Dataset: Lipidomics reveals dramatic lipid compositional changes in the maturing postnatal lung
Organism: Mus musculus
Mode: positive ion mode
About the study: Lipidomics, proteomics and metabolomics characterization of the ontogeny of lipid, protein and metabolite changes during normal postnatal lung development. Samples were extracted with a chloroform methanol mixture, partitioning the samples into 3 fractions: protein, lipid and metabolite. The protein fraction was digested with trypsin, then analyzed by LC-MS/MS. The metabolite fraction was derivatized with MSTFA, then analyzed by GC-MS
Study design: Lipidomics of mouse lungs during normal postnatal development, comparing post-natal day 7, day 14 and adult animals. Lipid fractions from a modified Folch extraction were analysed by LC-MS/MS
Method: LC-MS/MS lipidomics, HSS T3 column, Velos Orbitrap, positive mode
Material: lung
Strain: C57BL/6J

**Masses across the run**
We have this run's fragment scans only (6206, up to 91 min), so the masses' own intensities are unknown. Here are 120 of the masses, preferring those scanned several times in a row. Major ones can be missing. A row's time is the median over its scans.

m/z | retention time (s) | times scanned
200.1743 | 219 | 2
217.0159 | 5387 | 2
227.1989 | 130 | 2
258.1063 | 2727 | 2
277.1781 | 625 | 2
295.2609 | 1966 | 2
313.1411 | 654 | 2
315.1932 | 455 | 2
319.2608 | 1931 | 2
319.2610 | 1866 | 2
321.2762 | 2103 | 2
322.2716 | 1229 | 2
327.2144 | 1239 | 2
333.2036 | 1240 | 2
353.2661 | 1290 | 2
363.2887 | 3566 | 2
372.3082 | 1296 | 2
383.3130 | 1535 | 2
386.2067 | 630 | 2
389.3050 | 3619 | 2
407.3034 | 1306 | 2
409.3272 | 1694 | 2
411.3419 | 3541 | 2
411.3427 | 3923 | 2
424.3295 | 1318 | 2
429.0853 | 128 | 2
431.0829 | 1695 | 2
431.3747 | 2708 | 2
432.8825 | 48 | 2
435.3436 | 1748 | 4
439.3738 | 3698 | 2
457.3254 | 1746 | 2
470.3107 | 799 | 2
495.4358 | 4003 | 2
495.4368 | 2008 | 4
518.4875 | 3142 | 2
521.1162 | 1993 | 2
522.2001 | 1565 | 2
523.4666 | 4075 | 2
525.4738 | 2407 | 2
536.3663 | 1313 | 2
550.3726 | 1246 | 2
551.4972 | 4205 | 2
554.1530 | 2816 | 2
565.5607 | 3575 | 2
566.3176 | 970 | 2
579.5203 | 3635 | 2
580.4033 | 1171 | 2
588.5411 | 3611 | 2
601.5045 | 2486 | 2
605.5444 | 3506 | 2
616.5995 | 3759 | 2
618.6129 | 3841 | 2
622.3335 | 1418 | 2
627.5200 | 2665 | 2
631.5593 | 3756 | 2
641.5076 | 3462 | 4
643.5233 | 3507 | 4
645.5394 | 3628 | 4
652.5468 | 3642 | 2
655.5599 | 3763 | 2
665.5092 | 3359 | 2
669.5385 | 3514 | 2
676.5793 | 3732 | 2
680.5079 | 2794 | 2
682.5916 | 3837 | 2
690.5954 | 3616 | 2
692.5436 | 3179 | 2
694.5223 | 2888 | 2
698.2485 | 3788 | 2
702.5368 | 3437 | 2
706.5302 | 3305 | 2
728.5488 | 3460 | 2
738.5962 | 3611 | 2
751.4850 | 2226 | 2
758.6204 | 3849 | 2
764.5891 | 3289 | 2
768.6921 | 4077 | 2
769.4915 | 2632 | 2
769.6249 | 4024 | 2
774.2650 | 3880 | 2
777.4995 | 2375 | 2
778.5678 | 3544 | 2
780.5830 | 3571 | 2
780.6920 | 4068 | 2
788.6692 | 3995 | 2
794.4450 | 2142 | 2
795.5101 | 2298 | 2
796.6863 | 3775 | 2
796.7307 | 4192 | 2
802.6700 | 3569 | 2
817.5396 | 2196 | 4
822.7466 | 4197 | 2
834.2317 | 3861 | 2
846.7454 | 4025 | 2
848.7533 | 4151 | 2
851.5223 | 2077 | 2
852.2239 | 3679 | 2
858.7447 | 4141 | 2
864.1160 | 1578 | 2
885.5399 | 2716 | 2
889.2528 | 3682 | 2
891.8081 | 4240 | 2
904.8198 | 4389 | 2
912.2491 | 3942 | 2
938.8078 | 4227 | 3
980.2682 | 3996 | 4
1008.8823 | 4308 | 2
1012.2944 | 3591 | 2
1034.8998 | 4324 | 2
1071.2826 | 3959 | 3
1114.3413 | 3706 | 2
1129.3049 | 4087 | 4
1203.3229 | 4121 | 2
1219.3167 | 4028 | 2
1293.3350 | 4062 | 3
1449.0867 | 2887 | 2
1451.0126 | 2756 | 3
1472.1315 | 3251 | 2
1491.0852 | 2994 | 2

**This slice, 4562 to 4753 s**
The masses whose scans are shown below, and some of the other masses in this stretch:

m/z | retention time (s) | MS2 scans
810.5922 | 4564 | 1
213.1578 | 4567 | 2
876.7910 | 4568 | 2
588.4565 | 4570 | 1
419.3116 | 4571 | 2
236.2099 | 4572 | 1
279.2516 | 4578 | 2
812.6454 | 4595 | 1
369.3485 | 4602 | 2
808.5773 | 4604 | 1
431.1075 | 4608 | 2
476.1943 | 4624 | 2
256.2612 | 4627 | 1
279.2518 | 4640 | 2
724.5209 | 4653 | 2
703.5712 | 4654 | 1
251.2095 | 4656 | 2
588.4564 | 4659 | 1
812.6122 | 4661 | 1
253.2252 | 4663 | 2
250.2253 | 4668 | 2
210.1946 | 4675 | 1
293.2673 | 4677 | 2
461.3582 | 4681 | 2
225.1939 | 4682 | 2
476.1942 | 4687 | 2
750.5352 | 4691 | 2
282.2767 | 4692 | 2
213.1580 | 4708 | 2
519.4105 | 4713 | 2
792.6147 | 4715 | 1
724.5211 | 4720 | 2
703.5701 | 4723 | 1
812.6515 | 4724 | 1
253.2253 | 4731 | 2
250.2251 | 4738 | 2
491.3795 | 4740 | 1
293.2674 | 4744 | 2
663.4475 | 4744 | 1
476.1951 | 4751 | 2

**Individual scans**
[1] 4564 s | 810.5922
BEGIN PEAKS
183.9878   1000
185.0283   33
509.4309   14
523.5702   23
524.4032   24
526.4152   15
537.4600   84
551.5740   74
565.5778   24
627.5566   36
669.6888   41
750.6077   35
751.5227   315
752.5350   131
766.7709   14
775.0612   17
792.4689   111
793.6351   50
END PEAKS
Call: Best ion formula, uncertain: C46H85NO8P+. This scan alone may not settle the call.

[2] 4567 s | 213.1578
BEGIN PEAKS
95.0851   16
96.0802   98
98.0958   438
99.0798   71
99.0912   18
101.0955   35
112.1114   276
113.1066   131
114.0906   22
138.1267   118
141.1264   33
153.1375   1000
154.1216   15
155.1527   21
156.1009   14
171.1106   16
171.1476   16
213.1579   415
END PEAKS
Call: The ion is C11H21N2O2+. (p = 0.99).
Assigned peaks: 213.1579 precursor | 153.1375 C9H17N2+ (C2H4O2 lost) | 138.1267 C9H16N+ (C2H5NO2 lost) | 113.1066 C6H13N2+ (C5H8O2 lost) | 112.1114 C7H14N+ (C4H7NO2 lost) | 99.0798 C6H11O+ (C5H10N2O lost) | 98.0958 C6H12N+ (C5H9NO2 lost) | 96.0802 C6H10N+ (C5H11NO2 lost)

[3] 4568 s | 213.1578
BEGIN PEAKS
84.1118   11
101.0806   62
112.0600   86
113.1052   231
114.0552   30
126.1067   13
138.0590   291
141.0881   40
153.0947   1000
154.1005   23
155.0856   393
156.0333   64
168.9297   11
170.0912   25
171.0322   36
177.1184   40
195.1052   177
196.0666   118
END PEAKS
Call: Best ion formula, uncertain: C11H21N2O2+. This scan alone may not settle the call. Much of the strong signal is not assigned to this ion.

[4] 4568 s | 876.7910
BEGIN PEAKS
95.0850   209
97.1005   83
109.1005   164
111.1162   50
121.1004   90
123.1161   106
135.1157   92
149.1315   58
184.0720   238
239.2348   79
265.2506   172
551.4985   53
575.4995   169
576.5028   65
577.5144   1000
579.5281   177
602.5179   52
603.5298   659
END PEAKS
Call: triacylglycerol; TG 52:2; C55H102O6; [M+NH4]+.
Assigned peaks: 603.5298 C39H71O4+ | 579.5281 C37H71O4+ | 577.5144 C37H69O4+ | 575.4995 C37H67O4+ | 551.4985 C35H67O4+ | 265.2506 C18H33O+ | 239.2348 C16H31O+ | 149.1315 C11H17+ | 135.1157 C10H15+ | 123.1161 C9H15+ | 121.1004 C9H13+ | 111.1162 C8H15+ | 109.1005 C8H13+ | 97.1005 C7H13+ | 95.0850 C7H11+

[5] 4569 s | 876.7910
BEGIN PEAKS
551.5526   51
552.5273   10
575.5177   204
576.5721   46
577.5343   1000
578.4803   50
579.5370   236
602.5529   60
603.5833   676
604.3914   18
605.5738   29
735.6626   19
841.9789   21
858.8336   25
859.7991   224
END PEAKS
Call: The ion is C55H106NO6+. This scan alone may not settle the call. Much of the strong signal is not assigned to this ion.

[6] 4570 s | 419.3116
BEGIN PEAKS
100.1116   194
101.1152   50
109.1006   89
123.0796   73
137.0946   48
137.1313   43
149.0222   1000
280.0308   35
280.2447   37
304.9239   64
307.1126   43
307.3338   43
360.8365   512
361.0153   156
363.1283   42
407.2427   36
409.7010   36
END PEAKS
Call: Ion C26H43O4+, likely [M+H]+ of C26H42O4; structure open. (p = 0.94). Class: Benzene and substituted derivatives.
Assigned peaks: 149.0222 C8H5O3+ | 137.1313 C10H17+ | 137.0946 C9H13O+ | 123.0796 C8H11O+ | 109.1006 C8H13+

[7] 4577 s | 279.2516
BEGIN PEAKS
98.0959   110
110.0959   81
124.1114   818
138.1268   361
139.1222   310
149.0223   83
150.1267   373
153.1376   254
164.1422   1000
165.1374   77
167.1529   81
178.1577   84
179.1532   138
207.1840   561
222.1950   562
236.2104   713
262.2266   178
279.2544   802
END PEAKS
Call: Ion C16H31N4+, likely [M+H]+ of C16H30N4; structure open. (p = 0.74).
Assigned peaks: 279.2544 precursor | 262.2266 C16H28N3+ (NH3 lost) | 236.2104 C14H26N3+ (C2H5N lost) | 222.1950 C13H24N3+ (C3H7N lost) | 207.1840 C13H23N2+ (C3H8N2 lost) | 179.1532 C11H19N2+ (C5H12N2 lost) | 178.1577 C12H20N+ (C4H11N3 lost) | 167.1529 C10H19N2+ (C6H12N2 lost) | 165.1374 C10H17N2+ (C6H14N2 lost) | 164.1422 C11H18N+ (C5H13N3 lost) | 153.1376 C9H17N2+ (C7H14N2 lost) | 150.1267 C10H16N+ (C6H15N3 lost) | 139.1222 C8H15N2+ (C8H16N2 lost) | 138.1268 C9H16N+ (C7H15N3 lost) | 124.1114 C8H14N+ (C8H17N3 lost) | 110.0959 C7H12N+ (C9H19N3 lost) | 98.0959 C6H12N+ (C10H19N3 lost)

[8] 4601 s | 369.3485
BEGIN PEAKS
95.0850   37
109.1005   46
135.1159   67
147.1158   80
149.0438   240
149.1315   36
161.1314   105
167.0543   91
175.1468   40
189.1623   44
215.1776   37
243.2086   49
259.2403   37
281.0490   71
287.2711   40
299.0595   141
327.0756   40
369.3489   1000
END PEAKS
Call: By mass alone: 161.1314 C12H17+, 149.1315 C11H17+, 147.1158 C11H15+, 135.1159 C10H15+, 109.1005 C8H13+, 95.0850 C7H11+.

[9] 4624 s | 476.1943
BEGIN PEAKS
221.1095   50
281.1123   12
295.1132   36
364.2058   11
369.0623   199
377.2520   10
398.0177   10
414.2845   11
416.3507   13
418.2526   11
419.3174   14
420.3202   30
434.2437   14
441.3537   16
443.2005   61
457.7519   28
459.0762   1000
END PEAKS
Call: Likely siloxane background ion. This scan alone may not settle the call. (p = 0.93)

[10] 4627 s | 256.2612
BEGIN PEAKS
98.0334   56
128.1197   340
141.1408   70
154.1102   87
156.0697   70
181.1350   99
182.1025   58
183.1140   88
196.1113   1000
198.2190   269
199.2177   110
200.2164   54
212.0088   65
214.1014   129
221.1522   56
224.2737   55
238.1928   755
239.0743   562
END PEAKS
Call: Best ion formula, uncertain: C16H34NO+. Much of the strong signal is not assigned to this ion.

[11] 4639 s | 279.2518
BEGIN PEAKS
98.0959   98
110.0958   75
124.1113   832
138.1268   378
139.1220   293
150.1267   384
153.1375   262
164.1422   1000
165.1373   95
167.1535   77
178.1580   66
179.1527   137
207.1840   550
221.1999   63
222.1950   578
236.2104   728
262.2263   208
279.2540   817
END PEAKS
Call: Ion C16H31N4+, likely [M+H]+ of C16H30N4; structure open. (p = 0.74).
Assigned peaks: 279.2540 precursor | 262.2263 C16H28N3+ (NH3 lost) | 236.2104 C14H26N3+ (C2H5N lost) | 222.1950 C13H24N3+ (C3H7N lost) | 221.1999 C14H25N2+ (C2H6N2 lost) | 207.1840 C13H23N2+ (C3H8N2 lost) | 179.1527 C11H19N2+ (C5H12N2 lost) | 178.1580 C12H20N+ (C4H11N3 lost) | 167.1535 C10H19N2+ (C6H12N2 lost) | 165.1373 C10H17N2+ (C6H14N2 lost) | 164.1422 C11H18N+ (C5H13N3 lost) | 153.1375 C9H17N2+ (C7H14N2 lost) | 150.1267 C10H16N+ (C6H15N3 lost) | 139.1220 C8H15N2+ (C8H16N2 lost) | 138.1268 C9H16N+ (C7H15N3 lost) | 124.1113 C8H14N+ (C8H17N3 lost) | 110.0958 C7H12N+ (C9H19N3 lost) | 98.0959 C6H12N+ (C10H19N3 lost)

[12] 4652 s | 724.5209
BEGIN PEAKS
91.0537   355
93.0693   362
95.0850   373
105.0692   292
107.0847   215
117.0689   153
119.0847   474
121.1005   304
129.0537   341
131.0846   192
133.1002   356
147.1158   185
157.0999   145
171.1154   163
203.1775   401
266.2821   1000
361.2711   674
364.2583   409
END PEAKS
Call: The ion is C41H75NO7P+. (p = 1.00). Class: Glycerophospholipids.
Assigned peaks: 364.2583 C18H39NO4P+ | 361.2711 C23H37O3+ | 266.2821 C18H36N+ | 203.1775 C15H23+ | 171.1154 C13H15+ | 157.0999 C12H13+ | 147.1158 C11H15+ | 133.1002 C10H13+ | 131.0846 C10H11+ | 129.0537 C6H9O3+ | 121.1005 C9H13+ | 119.0847 C9H11+ | 117.0689 C9H9+ | 107.0847 C8H11+ | 105.0692 C8H9+ | 95.0850 C7H11+ | 93.0693 C7H9+ | 91.0537 C7H7+

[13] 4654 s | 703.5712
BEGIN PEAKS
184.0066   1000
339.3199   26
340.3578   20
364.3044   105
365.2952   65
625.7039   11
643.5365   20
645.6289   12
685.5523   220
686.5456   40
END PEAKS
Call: Ranked ion formulas (unconfirmed): C39H80N2O6P+, score 0.22.

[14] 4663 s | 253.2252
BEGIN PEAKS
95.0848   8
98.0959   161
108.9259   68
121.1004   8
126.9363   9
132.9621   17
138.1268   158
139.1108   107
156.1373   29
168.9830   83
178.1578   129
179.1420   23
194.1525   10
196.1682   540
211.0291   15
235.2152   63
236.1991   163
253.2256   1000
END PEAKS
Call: The ion is C15H29N2O+. (p = 0.99).
Assigned peaks: 253.2256 precursor | 236.1991 C15H26NO+ (NH3 lost) | 235.2152 C15H27N2+ (H2O lost) | 196.1682 C12H22NO+ (C3H7N lost) | 179.1420 C12H19O+ (C3H10N2 lost) | 178.1578 C12H20N+ (C3H9NO lost) | 156.1373 C9H18NO+ (C6H11N lost) | 139.1108 C9H15O+ (C6H14N2 lost) | 138.1268 C9H16N+ (C6H13NO lost) | 98.0959 C6H12N+ (C9H17NO lost)

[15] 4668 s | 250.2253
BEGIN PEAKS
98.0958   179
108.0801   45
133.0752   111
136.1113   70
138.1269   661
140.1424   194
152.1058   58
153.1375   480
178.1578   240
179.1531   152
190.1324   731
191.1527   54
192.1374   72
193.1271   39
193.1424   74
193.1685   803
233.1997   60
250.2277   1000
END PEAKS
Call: By mass alone: 153.1375 C9H17N2+, 140.1424 C9H18N+, 138.1269 C9H16N+, 136.1113 C9H14N+, 108.0801 C7H10N+, 98.0958 C6H12N+.

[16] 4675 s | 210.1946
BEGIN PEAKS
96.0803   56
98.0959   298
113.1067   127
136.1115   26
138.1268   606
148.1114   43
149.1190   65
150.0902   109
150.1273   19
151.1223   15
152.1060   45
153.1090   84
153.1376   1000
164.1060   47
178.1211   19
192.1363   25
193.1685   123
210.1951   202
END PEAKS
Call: Ion C12H24N3+, likely [M+H]+ of C12H23N3; structure open. (p = 0.85).
Assigned peaks: 210.1951 precursor | 193.1685 C12H21N2+ (NH3 lost) | 153.1376 C9H17N2+ (C3H7N lost) | 138.1268 C9H16N+ (C3H8N2 lost) | 113.1067 C6H13N2+ (C6H11N lost) | 98.0959 C6H12N+ (C6H12N2 lost) | 96.0803 C6H10N+ (C6H14N2 lost)

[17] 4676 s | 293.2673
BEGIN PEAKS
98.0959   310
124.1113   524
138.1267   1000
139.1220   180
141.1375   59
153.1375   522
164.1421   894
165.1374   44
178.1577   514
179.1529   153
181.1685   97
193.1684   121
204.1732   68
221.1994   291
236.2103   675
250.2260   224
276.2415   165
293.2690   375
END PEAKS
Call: Ion C17H33N4+, likely [M+H]+ of C17H32N4; structure open. (p = 0.95).
Assigned peaks: 293.2690 precursor | 276.2415 C17H30N3+ (NH3 lost) | 250.2260 C15H28N3+ (C2H5N lost) | 236.2103 C14H26N3+ (C3H7N lost) | 221.1994 C14H25N2+ (C3H8N2 lost) | 204.1732 C14H22N+ (C3H11N3 lost) | 193.1684 C12H21N2+ (C5H12N2 lost) | 181.1685 C11H21N2+ (C6H12N2 lost) | 179.1529 C11H19N2+ (C6H14N2 lost) | 178.1577 C12H20N+ (C5H13N3 lost) | 165.1374 C10H17N2+ (C7H16N2 lost) | 164.1421 C11H18N+ (C6H15N3 lost) | 153.1375 C9H17N2+ (C8H16N2 lost) | 141.1375 C8H17N2+ (C9H16N2 lost) | 139.1220 C8H15N2+ (C9H18N2 lost) | 138.1267 C9H16N+ (C8H17N3 lost) | 124.1113 C8H14N+ (C9H19N3 lost) | 98.0959 C6H12N+ (C11H21N3 lost)

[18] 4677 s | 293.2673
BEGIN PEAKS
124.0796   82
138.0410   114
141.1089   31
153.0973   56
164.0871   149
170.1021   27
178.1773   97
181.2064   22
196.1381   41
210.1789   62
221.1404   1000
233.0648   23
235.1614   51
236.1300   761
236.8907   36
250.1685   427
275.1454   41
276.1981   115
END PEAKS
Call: The ion is C17H33N4+. This scan alone may not settle the call. Much of the strong signal is not assigned to this ion.

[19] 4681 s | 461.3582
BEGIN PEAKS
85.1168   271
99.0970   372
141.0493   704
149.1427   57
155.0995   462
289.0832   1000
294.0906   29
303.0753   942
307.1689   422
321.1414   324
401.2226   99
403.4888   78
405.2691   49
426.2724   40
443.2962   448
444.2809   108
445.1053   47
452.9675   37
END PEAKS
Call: Best ion formula, uncertain: C29H49O4+. This scan alone may not settle the call. Much of the strong signal is not assigned to this ion.

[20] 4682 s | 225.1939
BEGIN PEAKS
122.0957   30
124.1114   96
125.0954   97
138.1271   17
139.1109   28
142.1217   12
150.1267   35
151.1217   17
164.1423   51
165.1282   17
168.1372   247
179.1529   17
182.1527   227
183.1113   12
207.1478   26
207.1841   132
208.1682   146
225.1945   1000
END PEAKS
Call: Ion C13H25N2O+, likely [M+H]+ of C13H24N2O; structure open. (p = 0.79).
Assigned peaks: 225.1945 precursor | 208.1682 C13H22NO+ (NH3 lost) | 207.1841 C13H23N2+ (H2O lost) | 182.1527 C11H20NO+ (C2H5N lost) | 179.1529 C11H19N2+ (C2H6O lost) | 168.1372 C10H18NO+ (C3H7N lost) | 164.1423 C11H18N+ (C2H7NO lost) | 151.1217 C9H15N2+ (C4H10O lost) | 150.1267 C10H16N+ (C3H9NO lost) | 142.1217 C8H16NO+ (C5H9N lost) | 139.1109 C9H15O+ (C4H10N2 lost) | 138.1271 C9H16N+ (C4H9NO lost) | 125.0954 C8H13O+ (C5H12N2 lost) | 124.1114 C8H14N+ (C5H11NO lost) | 122.0957 C8H12N+ (C5H13NO lost)

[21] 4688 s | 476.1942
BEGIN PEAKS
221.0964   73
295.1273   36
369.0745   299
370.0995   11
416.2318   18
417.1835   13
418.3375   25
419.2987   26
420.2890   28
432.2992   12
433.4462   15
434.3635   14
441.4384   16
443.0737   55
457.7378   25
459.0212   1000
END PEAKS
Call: Likely siloxane background ion. This scan alone may not settle the call. (p = 0.93)

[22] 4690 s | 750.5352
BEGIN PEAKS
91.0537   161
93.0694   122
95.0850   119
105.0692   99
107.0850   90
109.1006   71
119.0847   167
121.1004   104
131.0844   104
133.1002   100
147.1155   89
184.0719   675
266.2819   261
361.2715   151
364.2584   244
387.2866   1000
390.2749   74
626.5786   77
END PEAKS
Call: The ion is C43H77NO7P+. (p = 1.00). Class: Glycerophospholipids.
Assigned peaks: 387.2866 C25H39O3+ | 364.2584 C18H39NO4P+ | 361.2715 C23H37O3+ | 266.2819 C18H36N+ | 184.0719 C5H15NO4P+ | 147.1155 C11H15+ | 133.1002 C10H13+ | 131.0844 C10H11+ | 121.1004 C9H13+ | 119.0847 C9H11+ | 109.1006 C8H13+ | 107.0850 C8H11+ | 105.0692 C8H9+ | 95.0850 C7H11+ | 93.0694 C7H9+ | 91.0537 C7H7+

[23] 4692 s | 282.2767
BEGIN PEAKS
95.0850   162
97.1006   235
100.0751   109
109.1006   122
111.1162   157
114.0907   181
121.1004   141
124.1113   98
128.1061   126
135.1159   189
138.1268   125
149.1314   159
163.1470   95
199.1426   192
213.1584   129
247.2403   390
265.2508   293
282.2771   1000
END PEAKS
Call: Tentative: FA 18:1 amide (C18H35NO, [M+H]+). Compound class: fatty acid amide.
Assigned peaks: 282.2771 precursor | 265.2508 C18H33O+ (NH3 lost) | 247.2403 C18H31+ (H2O + NH3 lost) | 149.1314 C11H17+ | 135.1159 C10H15+ | 128.1061 C7H14NO+ (C11H22 lost) | 121.1004 C9H13+ | 114.0907 C6H12NO+ (C12H24 lost) | 111.1162 C8H15+ (C10H21NO lost) | 109.1006 C8H13+ (C10H23NO lost) | 100.0751 C5H10NO+ (C13H26 lost) | 97.1006 C7H13+ (C11H23NO lost) | 95.0850 C7H11+ (C11H25NO lost)

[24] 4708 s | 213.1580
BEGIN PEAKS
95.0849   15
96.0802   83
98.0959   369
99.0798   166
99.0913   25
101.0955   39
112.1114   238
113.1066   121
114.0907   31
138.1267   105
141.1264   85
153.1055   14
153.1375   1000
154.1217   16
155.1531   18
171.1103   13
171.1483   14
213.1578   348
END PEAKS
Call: The ion is C11H21N2O2+. (p = 0.99).
Assigned peaks: 213.1578 precursor | 153.1375 C9H17N2+ (C2H4O2 lost) | 141.1264 C9H17O+ (C2H4N2O lost) | 138.1267 C9H16N+ (C2H5NO2 lost) | 113.1066 C6H13N2+ (C5H8O2 lost) | 112.1114 C7H14N+ (C4H7NO2 lost) | 99.0798 C6H11O+ (C5H10N2O lost) | 98.0959 C6H12N+ (C5H9NO2 lost) | 96.0802 C6H10N+ (C5H11NO2 lost)

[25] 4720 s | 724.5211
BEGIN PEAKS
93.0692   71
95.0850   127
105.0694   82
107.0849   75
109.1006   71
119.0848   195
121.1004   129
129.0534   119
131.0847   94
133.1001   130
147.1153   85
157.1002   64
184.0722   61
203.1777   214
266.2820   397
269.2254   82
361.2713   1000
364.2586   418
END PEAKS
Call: The ion is C41H75NO7P+. (p = 1.00). Class: Glycerophospholipids.
Assigned peaks: 364.2586 C18H39NO4P+ | 361.2713 C23H37O3+ | 269.2254 C20H29+ | 266.2820 C18H36N+ | 203.1777 C15H23+ | 184.0722 C5H15NO4P+ | 157.1002 C12H13+ | 147.1153 C11H15+ | 133.1001 C10H13+ | 131.0847 C10H11+ | 129.0534 C6H9O3+ | 121.1004 C9H13+ | 119.0848 C9H11+ | 109.1006 C8H13+ | 107.0849 C8H11+ | 105.0694 C8H9+ | 95.0850 C7H11+ | 93.0692 C7H9+

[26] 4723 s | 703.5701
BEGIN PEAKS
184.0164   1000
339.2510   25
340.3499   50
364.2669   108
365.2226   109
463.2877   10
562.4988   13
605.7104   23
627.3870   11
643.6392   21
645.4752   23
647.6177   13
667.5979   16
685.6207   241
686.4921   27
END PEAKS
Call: Ranked ion formulas (unconfirmed): C39H80N2O6P+, score 0.15.

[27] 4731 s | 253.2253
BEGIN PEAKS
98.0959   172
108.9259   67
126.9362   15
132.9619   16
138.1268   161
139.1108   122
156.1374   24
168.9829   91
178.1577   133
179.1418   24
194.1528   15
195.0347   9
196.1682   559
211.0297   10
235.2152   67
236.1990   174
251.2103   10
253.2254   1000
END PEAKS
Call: The ion is C15H29N2O+. (p = 0.99).
Assigned peaks: 253.2254 precursor | 236.1990 C15H26NO+ (NH3 lost) | 235.2152 C15H27N2+ (H2O lost) | 196.1682 C12H22NO+ (C3H7N lost) | 179.1418 C12H19O+ (C3H10N2 lost) | 178.1577 C12H20N+ (C3H9NO lost) | 156.1374 C9H18NO+ (C6H11N lost) | 139.1108 C9H15O+ (C6H14N2 lost) | 138.1268 C9H16N+ (C6H13NO lost) | 98.0959 C6H12N+ (C9H17NO lost)

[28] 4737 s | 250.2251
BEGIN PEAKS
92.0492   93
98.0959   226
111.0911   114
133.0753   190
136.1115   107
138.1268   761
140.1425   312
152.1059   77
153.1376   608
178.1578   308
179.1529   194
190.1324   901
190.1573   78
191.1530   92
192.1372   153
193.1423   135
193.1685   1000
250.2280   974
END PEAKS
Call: By mass alone: 153.1376 C9H17N2+, 140.1425 C9H18N+, 138.1268 C9H16N+, 98.0959 C6H12N+.

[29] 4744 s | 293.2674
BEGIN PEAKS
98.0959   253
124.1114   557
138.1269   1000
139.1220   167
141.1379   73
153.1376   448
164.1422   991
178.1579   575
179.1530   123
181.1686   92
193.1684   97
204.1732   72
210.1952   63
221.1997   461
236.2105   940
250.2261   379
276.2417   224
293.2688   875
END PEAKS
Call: Ion C17H33N4+, likely [M+H]+ of C17H32N4; structure open. (p = 0.95).
Assigned peaks: 293.2688 precursor | 276.2417 C17H30N3+ (NH3 lost) | 250.2261 C15H28N3+ (C2H5N lost) | 236.2105 C14H26N3+ (C3H7N lost) | 221.1997 C14H25N2+ (C3H8N2 lost) | 210.1952 C12H24N3+ (C5H9N lost) | 204.1732 C14H22N+ (C3H11N3 lost) | 193.1684 C12H21N2+ (C5H12N2 lost) | 181.1686 C11H21N2+ (C6H12N2 lost) | 179.1530 C11H19N2+ (C6H14N2 lost) | 178.1579 C12H20N+ (C5H13N3 lost) | 164.1422 C11H18N+ (C6H15N3 lost) | 153.1376 C9H17N2+ (C8H16N2 lost) | 141.1379 C8H17N2+ (C9H16N2 lost) | 139.1220 C8H15N2+ (C9H18N2 lost) | 138.1269 C9H16N+ (C8H17N3 lost) | 124.1114 C8H14N+ (C9H19N3 lost) | 98.0959 C6H12N+ (C11H21N3 lost)

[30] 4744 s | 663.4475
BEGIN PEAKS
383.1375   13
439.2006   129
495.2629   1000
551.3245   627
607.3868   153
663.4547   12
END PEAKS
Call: Tris(2,4-di-tert-butylphenyl)phosphate, C42H63O4P, [M+H]+, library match (level 2). SMILES CC(C)(C)c1ccc(OP(=O)(Oc2ccc(C(C)(C)C)cc2C(C)(C)C)Oc2ccc(C(C)(C)C)cc2C(C)(C)C)c(C(C)(C)C)c1. (Organic phosphoric acids and derivatives).
Assigned peaks: 663.4547 precursor | 607.3868 C38H56O4P+ (C4H8 lost) | 551.3245 C34H48O4P+ (C8H16 lost) | 495.2629 C30H40O4P+ (C12H24 lost) | 439.2006 C26H32O4P+ | 383.1375 C22H24O4P+

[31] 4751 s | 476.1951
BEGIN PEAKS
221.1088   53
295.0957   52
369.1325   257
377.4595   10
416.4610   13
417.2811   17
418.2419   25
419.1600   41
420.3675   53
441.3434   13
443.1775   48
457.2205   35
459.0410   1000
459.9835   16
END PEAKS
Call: Likely siloxane background ion. This scan alone may not settle the call. (p = 0.93)

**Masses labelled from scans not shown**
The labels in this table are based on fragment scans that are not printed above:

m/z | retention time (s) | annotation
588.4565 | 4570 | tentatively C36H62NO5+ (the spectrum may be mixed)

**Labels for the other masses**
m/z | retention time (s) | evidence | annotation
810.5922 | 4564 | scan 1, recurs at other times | tentatively C46H85NO8P+ (perhaps background, or a peak's tail)
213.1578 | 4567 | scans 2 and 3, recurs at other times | C11H21N2O2+ (perhaps background, or a peak's tail)
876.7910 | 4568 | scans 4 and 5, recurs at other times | TG 52:2, C55H102O6 [M+NH4]+ (perhaps background, or a peak's tail)
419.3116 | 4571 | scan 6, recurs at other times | probably C26H42O4 [M+H]+ (perhaps background, or a peak's tail)
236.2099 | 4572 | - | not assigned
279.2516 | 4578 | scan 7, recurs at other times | probably C16H30N4 [M+H]+ (perhaps background, or a peak's tail)
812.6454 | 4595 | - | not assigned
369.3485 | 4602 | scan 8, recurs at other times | not assigned (perhaps background, or a peak's tail)
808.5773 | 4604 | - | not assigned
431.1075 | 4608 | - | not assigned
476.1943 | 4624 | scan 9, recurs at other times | probably a siloxane background ion (perhaps background, or a peak's tail)
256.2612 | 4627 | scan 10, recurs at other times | tentatively C16H34NO+ (the spectrum may be mixed) (perhaps background, or a peak's tail)
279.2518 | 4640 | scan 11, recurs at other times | probably C16H30N4 [M+H]+ (perhaps background, or a peak's tail)
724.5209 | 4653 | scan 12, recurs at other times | C41H75NO7P+ (perhaps background, or a peak's tail)
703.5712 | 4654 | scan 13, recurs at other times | not assigned (perhaps background, or a peak's tail)
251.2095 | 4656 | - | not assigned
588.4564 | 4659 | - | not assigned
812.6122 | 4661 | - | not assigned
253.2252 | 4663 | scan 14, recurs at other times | C15H29N2O+ (perhaps background, or a peak's tail)
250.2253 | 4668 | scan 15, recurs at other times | not assigned (perhaps background, or a peak's tail)
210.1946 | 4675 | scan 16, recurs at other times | probably C12H23N3 [M+H]+ (perhaps background, or a peak's tail)
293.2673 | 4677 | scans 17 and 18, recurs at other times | probably C17H32N4 [M+H]+ (perhaps background, or a peak's tail)
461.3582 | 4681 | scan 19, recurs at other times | tentatively C29H49O4+ (the spectrum may be mixed) (perhaps background, or a peak's tail)
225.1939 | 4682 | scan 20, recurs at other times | probably C13H24N2O [M+H]+ (perhaps background, or a peak's tail)
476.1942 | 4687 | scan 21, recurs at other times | probably a siloxane background ion (perhaps background, or a peak's tail)
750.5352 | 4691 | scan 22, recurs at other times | C43H77NO7P+ (perhaps background, or a peak's tail)
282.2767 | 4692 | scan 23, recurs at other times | tentatively FA 18:1 amide or an isomer, C18H35NO [M+H]+, usually a lab contaminant (perhaps background, or a peak's tail)
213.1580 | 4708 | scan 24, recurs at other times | C11H21N2O2+ (perhaps background, or a peak's tail)
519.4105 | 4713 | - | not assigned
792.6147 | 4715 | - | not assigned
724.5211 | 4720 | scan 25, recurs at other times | C41H75NO7P+ (perhaps background, or a peak's tail)
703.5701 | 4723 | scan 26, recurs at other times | not assigned (perhaps background, or a peak's tail)
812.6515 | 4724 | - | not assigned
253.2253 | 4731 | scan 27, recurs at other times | C15H29N2O+ (perhaps background, or a peak's tail)
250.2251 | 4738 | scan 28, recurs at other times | not assigned (perhaps background, or a peak's tail)
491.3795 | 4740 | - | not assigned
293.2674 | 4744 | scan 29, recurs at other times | probably C17H32N4 [M+H]+ (perhaps background, or a peak's tail)
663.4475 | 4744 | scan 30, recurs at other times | putatively Tris(2,4-di-tert-butylphenyl)phosphate, C42H63O4P [M+H]+, usually a lab contaminant (perhaps background, or a peak's tail)
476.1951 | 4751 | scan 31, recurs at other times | probably a siloxane background ion (perhaps background, or a peak's tail)